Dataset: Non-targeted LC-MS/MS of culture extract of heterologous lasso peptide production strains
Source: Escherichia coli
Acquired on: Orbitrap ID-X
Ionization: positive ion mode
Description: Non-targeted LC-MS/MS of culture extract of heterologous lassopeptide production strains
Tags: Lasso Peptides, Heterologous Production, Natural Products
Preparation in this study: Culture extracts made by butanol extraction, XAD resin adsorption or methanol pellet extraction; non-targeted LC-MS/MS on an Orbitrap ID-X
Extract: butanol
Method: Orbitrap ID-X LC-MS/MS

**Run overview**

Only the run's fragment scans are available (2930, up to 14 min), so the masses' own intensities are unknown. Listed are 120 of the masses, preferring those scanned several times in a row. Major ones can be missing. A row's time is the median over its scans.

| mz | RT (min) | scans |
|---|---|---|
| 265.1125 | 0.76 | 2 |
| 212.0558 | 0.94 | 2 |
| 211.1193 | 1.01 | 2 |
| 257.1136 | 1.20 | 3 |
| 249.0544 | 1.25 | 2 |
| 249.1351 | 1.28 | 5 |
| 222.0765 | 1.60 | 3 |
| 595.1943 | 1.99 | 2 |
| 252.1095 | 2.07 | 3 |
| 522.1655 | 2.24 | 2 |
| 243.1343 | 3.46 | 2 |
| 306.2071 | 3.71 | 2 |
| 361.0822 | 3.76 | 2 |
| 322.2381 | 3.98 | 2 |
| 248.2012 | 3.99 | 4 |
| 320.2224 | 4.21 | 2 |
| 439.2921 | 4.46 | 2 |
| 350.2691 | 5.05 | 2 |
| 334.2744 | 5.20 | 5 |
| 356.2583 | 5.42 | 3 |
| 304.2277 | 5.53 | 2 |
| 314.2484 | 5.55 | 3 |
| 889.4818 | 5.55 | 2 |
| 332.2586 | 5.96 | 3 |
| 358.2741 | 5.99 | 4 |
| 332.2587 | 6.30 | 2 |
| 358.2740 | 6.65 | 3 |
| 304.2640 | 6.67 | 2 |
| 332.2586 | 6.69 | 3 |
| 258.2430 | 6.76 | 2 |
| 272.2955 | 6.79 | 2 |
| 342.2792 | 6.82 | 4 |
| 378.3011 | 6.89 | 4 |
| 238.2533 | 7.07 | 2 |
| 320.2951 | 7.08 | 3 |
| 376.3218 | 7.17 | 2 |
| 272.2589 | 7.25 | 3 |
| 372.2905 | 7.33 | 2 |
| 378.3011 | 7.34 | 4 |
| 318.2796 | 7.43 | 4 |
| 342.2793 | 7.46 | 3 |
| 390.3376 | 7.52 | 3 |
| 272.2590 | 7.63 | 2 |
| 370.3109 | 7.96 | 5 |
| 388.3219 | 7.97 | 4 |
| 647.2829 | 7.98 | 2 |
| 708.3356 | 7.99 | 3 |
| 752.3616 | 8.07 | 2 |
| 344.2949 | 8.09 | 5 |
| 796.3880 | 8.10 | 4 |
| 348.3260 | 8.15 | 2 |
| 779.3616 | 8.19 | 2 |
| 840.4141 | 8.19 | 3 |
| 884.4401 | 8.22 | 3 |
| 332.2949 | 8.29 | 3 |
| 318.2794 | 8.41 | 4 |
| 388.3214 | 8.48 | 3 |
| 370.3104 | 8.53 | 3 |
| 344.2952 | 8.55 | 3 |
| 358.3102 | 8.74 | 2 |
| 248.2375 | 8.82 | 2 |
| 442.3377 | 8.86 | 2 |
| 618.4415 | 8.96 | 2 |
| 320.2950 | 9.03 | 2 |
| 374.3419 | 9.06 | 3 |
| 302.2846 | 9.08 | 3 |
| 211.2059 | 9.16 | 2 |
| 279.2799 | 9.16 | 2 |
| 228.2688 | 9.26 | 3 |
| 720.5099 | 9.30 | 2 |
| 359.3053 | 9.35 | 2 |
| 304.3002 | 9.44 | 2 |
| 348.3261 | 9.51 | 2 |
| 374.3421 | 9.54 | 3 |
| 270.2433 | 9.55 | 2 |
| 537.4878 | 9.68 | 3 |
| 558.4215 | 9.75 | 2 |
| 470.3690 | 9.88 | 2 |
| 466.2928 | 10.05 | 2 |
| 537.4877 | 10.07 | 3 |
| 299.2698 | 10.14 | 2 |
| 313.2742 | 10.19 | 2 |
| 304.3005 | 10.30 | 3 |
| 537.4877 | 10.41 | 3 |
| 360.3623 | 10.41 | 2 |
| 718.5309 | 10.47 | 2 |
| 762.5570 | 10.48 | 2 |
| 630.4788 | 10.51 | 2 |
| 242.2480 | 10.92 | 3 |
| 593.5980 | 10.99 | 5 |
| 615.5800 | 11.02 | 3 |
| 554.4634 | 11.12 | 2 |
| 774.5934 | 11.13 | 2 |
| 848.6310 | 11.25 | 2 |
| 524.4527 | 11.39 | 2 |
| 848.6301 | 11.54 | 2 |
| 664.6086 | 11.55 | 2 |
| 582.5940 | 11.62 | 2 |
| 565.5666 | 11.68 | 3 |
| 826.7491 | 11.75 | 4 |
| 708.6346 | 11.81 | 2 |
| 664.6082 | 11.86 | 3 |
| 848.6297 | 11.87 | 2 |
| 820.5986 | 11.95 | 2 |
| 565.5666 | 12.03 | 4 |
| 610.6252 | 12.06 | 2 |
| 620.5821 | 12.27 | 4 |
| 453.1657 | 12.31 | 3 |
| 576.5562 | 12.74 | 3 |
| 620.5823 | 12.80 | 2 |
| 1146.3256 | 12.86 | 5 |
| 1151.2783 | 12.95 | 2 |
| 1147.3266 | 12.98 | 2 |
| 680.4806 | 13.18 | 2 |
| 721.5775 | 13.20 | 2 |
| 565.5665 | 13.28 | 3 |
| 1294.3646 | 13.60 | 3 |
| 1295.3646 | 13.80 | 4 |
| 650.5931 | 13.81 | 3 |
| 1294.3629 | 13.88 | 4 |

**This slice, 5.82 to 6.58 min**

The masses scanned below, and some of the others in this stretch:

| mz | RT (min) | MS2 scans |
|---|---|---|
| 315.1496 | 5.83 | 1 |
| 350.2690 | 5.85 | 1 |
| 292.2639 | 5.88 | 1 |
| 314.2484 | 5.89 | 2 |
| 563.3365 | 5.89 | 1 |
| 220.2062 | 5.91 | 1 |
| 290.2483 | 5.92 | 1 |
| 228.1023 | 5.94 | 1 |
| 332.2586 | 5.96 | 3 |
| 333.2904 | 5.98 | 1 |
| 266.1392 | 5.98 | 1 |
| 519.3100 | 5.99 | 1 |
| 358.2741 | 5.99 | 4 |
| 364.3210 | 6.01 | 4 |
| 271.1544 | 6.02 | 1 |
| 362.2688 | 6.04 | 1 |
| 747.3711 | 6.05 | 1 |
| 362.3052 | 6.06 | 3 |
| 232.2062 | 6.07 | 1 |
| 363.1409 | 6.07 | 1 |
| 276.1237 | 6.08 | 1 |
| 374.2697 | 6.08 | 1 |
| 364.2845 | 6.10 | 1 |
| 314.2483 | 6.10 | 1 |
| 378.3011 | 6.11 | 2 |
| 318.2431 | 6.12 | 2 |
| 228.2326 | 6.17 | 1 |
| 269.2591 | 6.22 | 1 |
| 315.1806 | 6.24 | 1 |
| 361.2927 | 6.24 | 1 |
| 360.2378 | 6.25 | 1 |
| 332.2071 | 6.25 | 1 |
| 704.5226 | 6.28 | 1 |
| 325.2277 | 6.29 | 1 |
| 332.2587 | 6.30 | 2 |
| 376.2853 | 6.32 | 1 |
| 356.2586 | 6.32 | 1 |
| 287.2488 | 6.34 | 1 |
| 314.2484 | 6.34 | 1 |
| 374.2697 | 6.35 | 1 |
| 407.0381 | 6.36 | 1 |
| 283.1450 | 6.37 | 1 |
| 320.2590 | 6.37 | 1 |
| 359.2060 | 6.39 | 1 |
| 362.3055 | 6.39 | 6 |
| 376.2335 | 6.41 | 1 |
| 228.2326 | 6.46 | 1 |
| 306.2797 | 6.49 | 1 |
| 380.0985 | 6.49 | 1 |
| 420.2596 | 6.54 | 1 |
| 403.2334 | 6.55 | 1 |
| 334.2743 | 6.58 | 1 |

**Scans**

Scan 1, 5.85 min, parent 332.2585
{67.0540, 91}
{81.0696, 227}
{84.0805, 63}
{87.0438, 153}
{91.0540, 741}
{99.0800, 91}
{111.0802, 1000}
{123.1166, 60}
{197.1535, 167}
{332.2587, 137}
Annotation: The ion is C21H34NO2+. Likely class: Benzene and substituted derivatives.
Peak assignments: 67.0540 C5H7+ | 81.0696 C6H9+ | 84.0805 C5H10N+ | 87.0438 C4H7O2+ | 91.0540 C7H7+ | 99.0800 C6H11O+ | 111.0802 C7H11O+ | 123.1166 C9H15+ | 197.1535 C12H21O2+ | 332.2587 C21H34NO2+ (precursor)

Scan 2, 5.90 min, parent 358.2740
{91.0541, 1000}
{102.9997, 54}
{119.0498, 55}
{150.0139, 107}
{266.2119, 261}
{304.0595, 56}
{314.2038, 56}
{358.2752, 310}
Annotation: Ion formula probably C23H36NO2+.
Peak assignments: 91.0541 C7H7+ | 119.0498 C8H7O+ | 266.2119 C16H28NO2+ | 358.2752 C23H36NO2+ (precursor)
Ranked candidates for C23H35NO2 [M+H]+: CCCCC(C)C=C1CN2CCCC2C(C)(OCc2ccccc2)C1O, p=12% | something else, p=88%

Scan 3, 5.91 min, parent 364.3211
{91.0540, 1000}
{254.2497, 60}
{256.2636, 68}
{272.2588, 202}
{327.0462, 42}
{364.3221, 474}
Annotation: Tentatively benzoxonium chloride, CCCCCCCCCCCC[N+](CCO)(CCO)Cc1ccccc1 or a related isomer (C23H42NO2, [M]+). Likely class: Benzene and substituted derivatives.
Peak assignments: 91.0540 C7H7+ | 256.2636 C16H34NO+ | 272.2588 C16H34NO2+ | 364.3221 C23H42NO2+ (precursor)

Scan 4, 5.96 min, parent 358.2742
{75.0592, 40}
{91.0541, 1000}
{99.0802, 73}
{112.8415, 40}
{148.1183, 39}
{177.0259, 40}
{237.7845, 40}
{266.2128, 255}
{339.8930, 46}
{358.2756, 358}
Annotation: Ion formula probably C23H36NO2+.
Peak assignments: 91.0541 C7H7+ | 99.0802 C6H11O+ | 358.2756 C23H36NO2+ (precursor)

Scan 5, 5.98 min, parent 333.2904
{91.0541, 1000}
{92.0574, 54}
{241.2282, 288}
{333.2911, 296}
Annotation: Ion formula probably C21H37N2O+.
Peak assignments: 91.0541 C7H7+ | 333.2911 C21H37N2O+ (precursor)
Ranked candidates for C21H37N2O [M]+: benzyl-[2-(decylamino)-2-oxoethyl]-dimethylazanium, CCCCCCCCCCNC(=O)C[N+](C)(C)Cc1ccccc1, p=11% | something else, p=89%

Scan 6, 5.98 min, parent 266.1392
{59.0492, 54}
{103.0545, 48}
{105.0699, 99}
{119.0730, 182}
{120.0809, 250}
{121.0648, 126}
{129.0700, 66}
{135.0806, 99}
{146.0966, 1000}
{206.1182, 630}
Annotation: The ion is C14H20NO4+. Likely class: Carboxylic acids and derivatives.
Peak assignments: 59.0492 C3H7O+ | 103.0545 C8H7+ | 105.0699 C8H9+ | 119.0730 C8H9N+• | 120.0809 C8H10N+ | 121.0648 C8H9O+ | 129.0700 C10H9+ | 135.0806 C9H11O+ | 146.0966 C10H12N+ | 206.1182 C12H16NO2+

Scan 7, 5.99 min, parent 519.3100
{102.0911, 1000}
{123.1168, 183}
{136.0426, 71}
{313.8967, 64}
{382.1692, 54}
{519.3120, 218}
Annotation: Low-mass fragments fit 123.1168 C9H15+, 102.0911 C5H12NO+.

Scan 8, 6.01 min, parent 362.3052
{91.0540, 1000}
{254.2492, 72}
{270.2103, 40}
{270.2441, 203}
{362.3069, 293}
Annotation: The ion is C23H40NO2+. A better scan would help confirm this.
Peak assignments: 91.0540 C7H7+ | 362.3069 C23H40NO2+ (precursor)

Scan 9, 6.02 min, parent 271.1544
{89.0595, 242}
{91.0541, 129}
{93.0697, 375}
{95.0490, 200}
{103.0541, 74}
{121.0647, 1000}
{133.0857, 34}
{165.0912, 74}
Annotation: The ion is C14H23O5+. Likely class: Phenol ethers.
Peak assignments: 89.0595 C4H9O2+ | 91.0541 C7H7+ | 93.0697 C7H9+ | 95.0490 C6H7O+ | 103.0541 C8H7+ | 121.0647 C8H9O+ | 165.0912 C10H13O2+

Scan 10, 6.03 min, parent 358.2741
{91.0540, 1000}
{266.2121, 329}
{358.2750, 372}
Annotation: Ion formula probably C23H36NO2+.
Peak assignments: 91.0540 C7H7+ | 266.2121 C16H28NO2+ | 358.2750 C23H36NO2+ (precursor)

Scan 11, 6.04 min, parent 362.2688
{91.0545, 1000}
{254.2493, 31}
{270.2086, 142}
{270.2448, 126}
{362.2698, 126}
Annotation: Ion formula probably C22H36NO3+.
Peak assignments: 91.0545 C7H7+ | 362.2698 C22H36NO3+ (precursor)

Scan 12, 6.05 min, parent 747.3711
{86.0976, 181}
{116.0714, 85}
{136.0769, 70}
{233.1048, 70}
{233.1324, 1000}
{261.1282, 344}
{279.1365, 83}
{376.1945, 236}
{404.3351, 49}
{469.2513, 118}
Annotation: C39H51N6O9+; most likely C39H50N6O9 as [M+H]+. No structure assigned. Likely class: Polypeptides.
Peak assignments: 116.0714 C5H10NO2+ | 233.1324 C18H17+ | 376.1945 C15H28N4O7+• | 469.2513 C21H35N5O7+•
Ranked candidates for C39H50N6O9 [M+H]+: CC(C)CC(NC(=O)C(Cc1ccccc1)NC(=O)C1CCC(=O)N1)C(=O)N1CCCC1C(=O)NC(Cc1ccc(O)cc1)C(=O)N1CCCC1C(=O)O (in silico), p=18% | something else, p=82%

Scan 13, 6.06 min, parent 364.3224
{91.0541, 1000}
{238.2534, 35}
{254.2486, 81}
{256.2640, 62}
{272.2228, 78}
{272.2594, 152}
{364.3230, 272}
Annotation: Tentatively benzoxonium chloride, CCCCCCCCCCCC[N+](CCO)(CCO)Cc1ccccc1 or a related isomer (C23H42NO2, [M]+). Likely class: Benzene and substituted derivatives.
Peak assignments: 91.0541 C7H7+ | 256.2640 C16H34NO+ | 364.3230 C23H42NO2+ (precursor)

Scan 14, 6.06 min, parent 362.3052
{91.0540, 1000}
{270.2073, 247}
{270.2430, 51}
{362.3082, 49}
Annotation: Likely C[N+](C)(CCCCCCCCCCCCCC(=O)O)Cc1ccccc1 or a close isomer (C23H40NO2, [M]+).
Peak assignments: 91.0540 C7H7+ | 270.2430 C16H32NO2+ | 362.3082 C23H40NO2+ (precursor)

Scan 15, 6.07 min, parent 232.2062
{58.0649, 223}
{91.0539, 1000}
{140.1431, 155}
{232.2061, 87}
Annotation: The ion is C16H26N+.
Peak assignments: 58.0649 C3H8N+ | 91.0539 C7H7+ | 140.1431 C9H18N+ | 232.2061 C16H26N+ (precursor)

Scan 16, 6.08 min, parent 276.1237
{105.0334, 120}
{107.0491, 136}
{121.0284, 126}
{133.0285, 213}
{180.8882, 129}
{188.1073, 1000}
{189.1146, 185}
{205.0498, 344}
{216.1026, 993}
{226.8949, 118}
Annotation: The ion is C15H18NO4+.
Peak assignments: 105.0334 C7H5O+ | 107.0491 C7H7O+ | 121.0284 C7H5O2+ | 133.0285 C8H5O2+ | 188.1073 C12H14NO+ | 189.1146 C12H15NO+• | 205.0498 C11H9O4+ | 216.1026 C13H14NO2+

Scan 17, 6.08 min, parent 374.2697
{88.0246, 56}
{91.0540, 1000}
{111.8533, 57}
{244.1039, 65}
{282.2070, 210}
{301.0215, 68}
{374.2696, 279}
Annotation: C23H36NO3+; most likely C23H35NO3 as [M+H]+. No structure assigned.
Peak assignments: 91.0540 C7H7+ | 282.2070 C16H28NO3+ | 374.2696 C23H36NO3+ (precursor)
Ranked candidates for C23H35NO3 [M+H]+: CCCCCCCC1(O)CC2CCCC(C1)N2C(=O)OCc1ccccc1, p=13% | CCCCCCCCCC1CC(=O)CC(C)N1C(=O)OCc1ccccc1, p=4% | CCCCCCCCC1(O)CC2CCC(C1)N2C(=O)OCc1ccccc1, p=4% | benzyl 2-butyl-5-(4-oxoheptyl)pyrrolidine-1-carboxylate, CCCCC1CCC(CCCC(=O)CCC)N1C(=O)OCc1ccccc1, p=3% | something else, p=76%

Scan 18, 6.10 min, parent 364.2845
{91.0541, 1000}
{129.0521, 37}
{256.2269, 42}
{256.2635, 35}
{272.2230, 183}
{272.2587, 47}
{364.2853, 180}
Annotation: C22H38NO3+; most likely C22H38NO3 as [M]+. No structure assigned.
Peak assignments: 91.0541 C7H7+ | 256.2269 C15H30NO2+ | 272.2587 C16H34NO2+ | 364.2853 C22H38NO3+ (precursor)
Ranked candidates for C22H38NO3 [M]+: C[N+](C)(CCCCCCCCCCCC(O)C(=O)O)Cc1ccccc1 (in silico), p=15% | something else, p=85%

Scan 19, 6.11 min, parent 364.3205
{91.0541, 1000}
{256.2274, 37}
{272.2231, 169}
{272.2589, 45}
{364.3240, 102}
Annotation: Tentatively benzoxonium chloride, CCCCCCCCCCCC[N+](CCO)(CCO)Cc1ccccc1 or a related isomer (C23H42NO2, [M]+). Likely class: Benzene and substituted derivatives.
Peak assignments: 91.0541 C7H7+ | 272.2589 C16H34NO2+ | 364.3240 C23H42NO2+ (precursor)

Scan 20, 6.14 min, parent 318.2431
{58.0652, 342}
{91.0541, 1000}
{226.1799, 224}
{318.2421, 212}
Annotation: The ion is C20H32NO2+.
Peak assignments: 58.0652 C3H8N+ | 91.0541 C7H7+ | 226.1799 C13H24NO2+ | 318.2421 C20H32NO2+ (precursor)

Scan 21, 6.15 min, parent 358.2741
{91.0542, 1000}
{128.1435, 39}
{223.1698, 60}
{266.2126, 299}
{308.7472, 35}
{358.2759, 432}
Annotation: Ion formula probably C23H36NO2+.
Peak assignments: 91.0542 C7H7+ | 223.1698 C14H23O2+ | 358.2759 C23H36NO2+ (precursor)

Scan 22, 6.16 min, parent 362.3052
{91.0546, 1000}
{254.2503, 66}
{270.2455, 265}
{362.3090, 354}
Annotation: Likely C[N+](C)(CCCCCCCCCCCCCC(=O)O)Cc1ccccc1 or a close isomer (C23H40NO2, [M]+).
Peak assignments: 91.0546 C7H7+ | 362.3090 C23H40NO2+ (precursor)

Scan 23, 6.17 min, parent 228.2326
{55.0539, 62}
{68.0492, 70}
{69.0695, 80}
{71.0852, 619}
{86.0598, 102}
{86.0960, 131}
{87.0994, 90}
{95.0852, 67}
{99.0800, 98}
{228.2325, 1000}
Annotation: C14H30NO+; most likely C14H29NO as [M+H]+. No structure assigned.
Peak assignments: 55.0539 C4H7+ | 68.0492 C4H6N+ | 69.0695 C5H9+ | 71.0852 C5H11+ | 86.0598 C4H8NO+ | 86.0960 C5H12N+ | 95.0852 C7H11+ | 99.0800 C6H11O+ | 228.2325 C14H30NO+ (precursor)

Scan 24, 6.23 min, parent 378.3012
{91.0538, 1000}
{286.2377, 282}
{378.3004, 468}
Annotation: The ion is C23H40NO3+.
Peak assignments: 91.0538 C7H7+ | 286.2377 C16H32NO3+ | 378.3004 C23H40NO3+ (precursor)

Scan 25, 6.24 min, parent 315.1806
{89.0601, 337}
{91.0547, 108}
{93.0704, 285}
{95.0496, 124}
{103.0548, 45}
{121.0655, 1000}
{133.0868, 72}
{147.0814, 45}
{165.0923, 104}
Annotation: [M+H]+ of C16H26O6; best candidate, uncertain: 2-[2-[2-[2-(2-phenoxyethoxy)ethoxy]ethoxy]ethoxy]ethanol, OCCOCCOCCOCCOCCOc1ccccc1. Likely class: Phenol ethers.
Peak assignments: 89.0601 C4H9O2+ | 91.0547 C7H7+ | 93.0704 C7H9+ | 95.0496 C6H7O+ | 103.0548 C8H7+ | 121.0655 C8H9O+ | 133.0868 C6H13O3+
Ranked candidates for C16H26O6 [M+H]+: 2-[2-[2-[2-(2-phenoxyethoxy)ethoxy]ethoxy]ethoxy]ethanol, OCCOCCOCCOCCOCCOc1ccccc1, p=69% | something else, p=31%

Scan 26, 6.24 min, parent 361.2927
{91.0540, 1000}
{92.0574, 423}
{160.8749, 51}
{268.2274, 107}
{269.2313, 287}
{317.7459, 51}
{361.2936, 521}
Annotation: The ion is C23H38NO2+. Likely class: Benzene and substituted derivatives. What was isolated is the M+1 isotope of that ion.

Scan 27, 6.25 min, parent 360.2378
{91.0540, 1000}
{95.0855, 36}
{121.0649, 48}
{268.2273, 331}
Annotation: Tentative formulas, best first: C18H34NO6+, score 0.53. Under C18H34NO6+: assigned product ions: 268.2273 C16H30NO2+, 121.0649 C8H9O+, 91.0540 C7H7+.

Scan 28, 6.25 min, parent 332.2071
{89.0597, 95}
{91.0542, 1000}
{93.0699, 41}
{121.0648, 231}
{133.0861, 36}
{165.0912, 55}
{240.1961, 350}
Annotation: Appears at about the same time as scan 25, and together they fit one molecule, C16H26O6, as [M+H]+ there and [M+NH4]+ here. So this ion is probably C16H30NO6+.
Peak assignments: 89.0597 C4H9O2+ | 91.0542 C7H7+ | 93.0699 C7H9+ | 121.0648 C8H9O+ | 165.0912 C10H13O2+ | 240.1961 C14H26NO2+

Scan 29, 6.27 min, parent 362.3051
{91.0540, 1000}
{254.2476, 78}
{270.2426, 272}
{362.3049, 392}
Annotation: Likely C[N+](C)(CCCCCCCCCCCCCC(=O)O)Cc1ccccc1 or a close isomer (C23H40NO2, [M]+).
Peak assignments: 91.0540 C7H7+ | 254.2476 C16H32NO+ | 270.2426 C16H32NO2+ | 362.3049 C23H40NO2+ (precursor)

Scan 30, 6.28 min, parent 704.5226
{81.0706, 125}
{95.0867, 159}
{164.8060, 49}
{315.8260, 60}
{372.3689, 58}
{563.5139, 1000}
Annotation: The ion is C38H75NO8P+.

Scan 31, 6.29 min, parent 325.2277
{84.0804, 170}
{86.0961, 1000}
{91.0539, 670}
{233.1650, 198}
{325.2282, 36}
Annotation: Level 2: Denatonium | C21H29N2O | [M]+ | CC[N+](CC)(CC(=O)Nc1c(C)cccc1C)Cc1ccccc1. Belongs to Organic acids and derivatives > Carboxylic acids and derivatives.
Peak assignments: 84.0804 C5H10N+ | 86.0961 C5H12N+ | 91.0539 C7H7+ benzyl/tropylium | 233.1650 C14H21N2O+ | 325.2282 C21H29N2O+ (precursor)

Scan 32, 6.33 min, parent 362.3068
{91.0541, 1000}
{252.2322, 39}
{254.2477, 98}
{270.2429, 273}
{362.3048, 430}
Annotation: Likely C[N+](C)(CCCCCCCCCCCCCC(=O)O)Cc1ccccc1 or a close isomer (C23H40NO2, [M]+).
Peak assignments: 91.0541 C7H7+ | 254.2477 C16H32NO+ | 270.2429 C16H32NO2+ | 362.3048 C23H40NO2+ (precursor)

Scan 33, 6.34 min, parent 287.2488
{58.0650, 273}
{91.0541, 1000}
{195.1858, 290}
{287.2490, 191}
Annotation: C19H31N2+; most likely C19H30N2 as [M+H]+. No structure assigned.
Peak assignments: 58.0650 C3H8N+ | 91.0541 C7H7+ | 195.1858 C12H23N2+ | 287.2490 C19H31N2+ (precursor)

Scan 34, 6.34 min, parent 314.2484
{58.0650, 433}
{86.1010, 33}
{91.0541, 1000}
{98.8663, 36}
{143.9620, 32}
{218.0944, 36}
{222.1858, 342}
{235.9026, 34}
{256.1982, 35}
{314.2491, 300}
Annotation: The ion is C21H32NO+.
Peak assignments: 58.0650 C3H8N+ | 91.0541 C7H7+ | 222.1858 C14H24NO+ | 314.2491 C21H32NO+ (precursor)

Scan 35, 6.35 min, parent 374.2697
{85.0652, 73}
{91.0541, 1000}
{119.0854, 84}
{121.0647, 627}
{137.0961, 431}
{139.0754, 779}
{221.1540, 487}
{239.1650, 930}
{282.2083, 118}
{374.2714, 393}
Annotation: Ion formula probably C23H36NO3+.
Peak assignments: 85.0652 C5H9O+ | 91.0541 C7H7+ | 119.0854 C9H11+ | 121.0647 C8H9O+ | 137.0961 C9H13O+ | 139.0754 C8H11O2+ | 221.1540 C14H21O2+ | 374.2714 C23H36NO3+ (precursor)

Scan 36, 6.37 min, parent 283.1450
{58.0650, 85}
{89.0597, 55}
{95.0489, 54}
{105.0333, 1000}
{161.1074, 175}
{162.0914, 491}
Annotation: C17H19N2O2+; most likely C17H18N2O2 as [M+H]+. No structure assigned. Likely class: Benzene and substituted derivatives.
Peak assignments: 58.0650 C3H8N+ | 95.0489 C6H7O+ | 105.0333 C7H5O+ | 161.1074 C10H13N2+ | 162.0914 C10H12NO+
Ranked candidates for C17H18N2O2 [M+H]+: N-(3-benzamidopropyl)benzamide, O=C(NCCCNC(=O)c1ccccc1)c1ccccc1, p=15% | something else, p=85%

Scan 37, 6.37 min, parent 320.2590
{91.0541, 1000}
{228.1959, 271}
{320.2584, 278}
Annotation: C20H34NO2+; most likely C20H34NO2 as [M]+. No structure assigned. Likely class: Benzene and substituted derivatives.
Peak assignments: 91.0541 C7H7+ | 228.1959 C13H26NO2+ | 320.2584 C20H34NO2+ (precursor)
Ranked candidates for C20H34NO2 [M]+: C[N+](C)(CCCCCCCCCCC(=O)O)Cc1ccccc1 (in silico), p=17% | something else, p=83%

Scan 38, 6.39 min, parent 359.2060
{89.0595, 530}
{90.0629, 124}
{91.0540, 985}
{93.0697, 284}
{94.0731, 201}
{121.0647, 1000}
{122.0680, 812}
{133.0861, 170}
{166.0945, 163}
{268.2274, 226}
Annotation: Ion formula probably C18H31O7+. A better scan would help confirm this.
Peak assignments: 89.0595 C4H9O2+ | 91.0540 C7H7+ | 93.0697 C7H9+ | 121.0647 C8H9O+ | 133.0861 C6H13O3+
Ranked candidates for C18H30O7 [M+H]+: OCCOCCOCCOCCOCCOCCOc1ccccc1, p=22% | OCCOCCOCCOCCOCCOCC(O)c1ccccc1, p=3% | something else, p=75%

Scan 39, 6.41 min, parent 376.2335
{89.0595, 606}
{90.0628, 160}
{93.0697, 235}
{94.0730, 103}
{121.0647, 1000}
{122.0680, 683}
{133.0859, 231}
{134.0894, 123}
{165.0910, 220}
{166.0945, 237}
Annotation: [M+NH4]+ of C18H30O7; best candidate, uncertain: OCCOCCOCCOCCOCCOCCOc1ccccc1. Likely class: Phenol ethers.
Peak assignments: 89.0595 C4H9O2+ | 93.0697 C7H9+ | 121.0647 C8H9O+ | 133.0859 C6H13O3+ | 165.0910 C10H13O2+
Ranked candidates for C18H30O7 [M+NH4]+: OCCOCCOCCOCCOCCOCCOc1ccccc1, p=50% | something else, p=50%

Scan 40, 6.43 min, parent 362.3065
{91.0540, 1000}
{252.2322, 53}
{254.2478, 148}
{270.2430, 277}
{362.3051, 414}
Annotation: Likely C[N+](C)(CCCCCCCCCCCCCC(=O)O)Cc1ccccc1 or a close isomer (C23H40NO2, [M]+).
Peak assignments: 91.0540 C7H7+ | 252.2322 C16H30NO+ | 254.2478 C16H32NO+ | 270.2430 C16H32NO2+ | 362.3051 C23H40NO2+ (precursor)

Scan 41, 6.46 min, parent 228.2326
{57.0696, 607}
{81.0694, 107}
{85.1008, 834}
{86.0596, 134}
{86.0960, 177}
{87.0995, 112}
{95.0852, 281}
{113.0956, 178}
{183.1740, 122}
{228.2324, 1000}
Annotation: C14H30NO+; most likely C14H29NO as [M+H]+. No structure assigned. A better scan would help confirm this.
Peak assignments: 57.0696 C4H9+ | 81.0694 C6H9+ | 85.1008 C6H13+ | 86.0596 C4H8NO+ | 86.0960 C5H12N+ | 95.0852 C7H11+ | 113.0956 C7H13O+ | 183.1740 C12H23O+ | 228.2324 C14H30NO+ (precursor)

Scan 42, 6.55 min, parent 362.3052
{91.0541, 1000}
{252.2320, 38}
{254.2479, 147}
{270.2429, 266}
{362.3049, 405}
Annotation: Likely C[N+](C)(CCCCCCCCCCCCCC(=O)O)Cc1ccccc1 or a close isomer (C23H40NO2, [M]+).
Peak assignments: 91.0541 C7H7+ | 254.2479 C16H32NO+ | 270.2429 C16H32NO2+ | 362.3049 C23H40NO2+ (precursor)

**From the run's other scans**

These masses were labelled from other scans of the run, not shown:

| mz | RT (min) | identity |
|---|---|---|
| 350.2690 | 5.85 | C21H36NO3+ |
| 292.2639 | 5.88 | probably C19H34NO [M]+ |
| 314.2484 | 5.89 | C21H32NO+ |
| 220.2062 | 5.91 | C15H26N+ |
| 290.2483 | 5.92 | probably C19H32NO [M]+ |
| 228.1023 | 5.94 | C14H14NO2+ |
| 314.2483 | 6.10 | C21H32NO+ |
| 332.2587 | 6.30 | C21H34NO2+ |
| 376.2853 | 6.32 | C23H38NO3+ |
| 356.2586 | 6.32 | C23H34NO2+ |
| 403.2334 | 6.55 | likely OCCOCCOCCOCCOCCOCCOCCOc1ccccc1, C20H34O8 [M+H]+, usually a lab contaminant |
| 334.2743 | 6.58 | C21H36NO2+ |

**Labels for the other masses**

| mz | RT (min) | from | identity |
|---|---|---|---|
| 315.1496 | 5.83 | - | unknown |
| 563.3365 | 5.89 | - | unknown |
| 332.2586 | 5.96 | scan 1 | C21H34NO2+ |
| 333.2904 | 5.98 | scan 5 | tentatively C21H37N2O+ |
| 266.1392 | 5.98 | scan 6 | C14H20NO4+ |
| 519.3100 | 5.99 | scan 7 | unknown |
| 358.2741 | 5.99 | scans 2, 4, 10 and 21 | tentatively C23H36NO2+ |
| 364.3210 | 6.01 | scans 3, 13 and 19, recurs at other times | tentatively benzoxonium chloride or an isomer, C23H42NO2 [M]+, usually a lab contaminant (perhaps background, or a peak's tail) |
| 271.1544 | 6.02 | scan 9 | C14H23O5+, in a PEG-type series, so probably a contaminant |
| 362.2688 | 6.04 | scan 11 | tentatively C22H36NO3+ |
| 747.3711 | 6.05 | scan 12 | probably C39H50N6O9 [M+H]+ |
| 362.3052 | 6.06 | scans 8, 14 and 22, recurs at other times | likely C[N+](C)(CCCCCCCCCCCCCC(=O)O)Cc1ccccc1 or an isomer, C23H40NO2 [M]+ (perhaps background, or a peak's tail) |
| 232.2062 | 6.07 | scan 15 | C16H26N+ |
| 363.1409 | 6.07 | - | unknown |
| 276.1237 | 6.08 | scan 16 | C15H18NO4+ |
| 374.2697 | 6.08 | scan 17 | probably C23H35NO3 [M+H]+ |
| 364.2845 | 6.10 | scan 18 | probably C22H38NO3 [M]+ |
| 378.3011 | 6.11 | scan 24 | C23H40NO3+ |
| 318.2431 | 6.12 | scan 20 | C20H32NO2+ |
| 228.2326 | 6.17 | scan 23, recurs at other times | probably C14H29NO [M+H]+ (perhaps background, or a peak's tail) |
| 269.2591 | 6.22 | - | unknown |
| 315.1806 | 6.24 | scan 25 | tentatively 2-[2-[2-[2-(2-phenoxyethoxy)ethoxy]ethoxy]ethoxy]ethanol, C16H26O6 [M+H]+, usually a lab contaminant |
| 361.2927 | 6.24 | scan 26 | perhaps an isotope peak of C23H38NO2+ |
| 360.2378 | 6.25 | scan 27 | unknown |
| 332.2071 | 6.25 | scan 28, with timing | probably [M+NH4]+ of the molecule that gives 315.1806 (C16H26O6), usually a lab contaminant |
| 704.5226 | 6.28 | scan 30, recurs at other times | probably C38H75NO8P+ (perhaps background, or a peak's tail) |
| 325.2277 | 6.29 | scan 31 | putatively Denatonium, C21H29N2O [M]+, usually a lab contaminant |
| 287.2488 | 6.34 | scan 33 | probably C19H30N2 [M+H]+ |
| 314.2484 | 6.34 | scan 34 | C21H32NO+ |
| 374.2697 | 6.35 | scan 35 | tentatively C23H36NO3+ |
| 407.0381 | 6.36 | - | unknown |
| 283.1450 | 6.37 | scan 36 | probably C17H18N2O2 [M+H]+ |
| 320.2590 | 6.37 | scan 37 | probably C20H34NO2 [M]+ |
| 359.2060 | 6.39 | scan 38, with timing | probably [M+H]+ of the molecule that gives 376.2335 (tentatively OCCOCCOCCOCCOCCOCCOc1ccccc1), usually a lab contaminant |
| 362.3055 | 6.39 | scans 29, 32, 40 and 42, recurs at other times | likely C[N+](C)(CCCCCCCCCCCCCC(=O)O)Cc1ccccc1 or an isomer, C23H40NO2 [M]+ (perhaps background, or a peak's tail) |
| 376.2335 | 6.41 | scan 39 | tentatively OCCOCCOCCOCCOCCOCCOc1ccccc1, C18H30O7 [M+NH4]+, usually a lab contaminant |
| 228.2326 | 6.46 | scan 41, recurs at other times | probably C14H29NO [M+H]+ (perhaps background, or a peak's tail) |
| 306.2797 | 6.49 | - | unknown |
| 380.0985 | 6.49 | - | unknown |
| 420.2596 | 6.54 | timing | probably [M+NH4]+ of the molecule that gives 403.2334 (likely OCCOCCOCCOCCOCCOCCOCCOc1ccccc1), usually a lab contaminant |

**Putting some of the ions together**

- At 6.24 min, 2 masses probably come from one molecule, tentatively 2-[2-[2-[2-(2-phenoxyethoxy)ethoxy]ethoxy]ethoxy]ethanol (C16H26O6), usually a lab contaminant: 315.1806 [M+H]+ and 332.2071 [M+NH4]+.
- At 6.41 min, 2 masses probably come from one molecule, tentatively OCCOCCOCCOCCOCCOCCOc1ccccc1 (C18H30O7), usually a lab contaminant: 376.2335 [M+NH4]+ and 359.2060 [M+H]+.
- At 6.55 min, 2 masses probably come from one molecule, likely OCCOCCOCCOCCOCCOCCOCCOc1ccccc1 (C20H34O8), usually a lab contaminant: 403.2334 [M+H]+ and 420.2596 [M+NH4]+.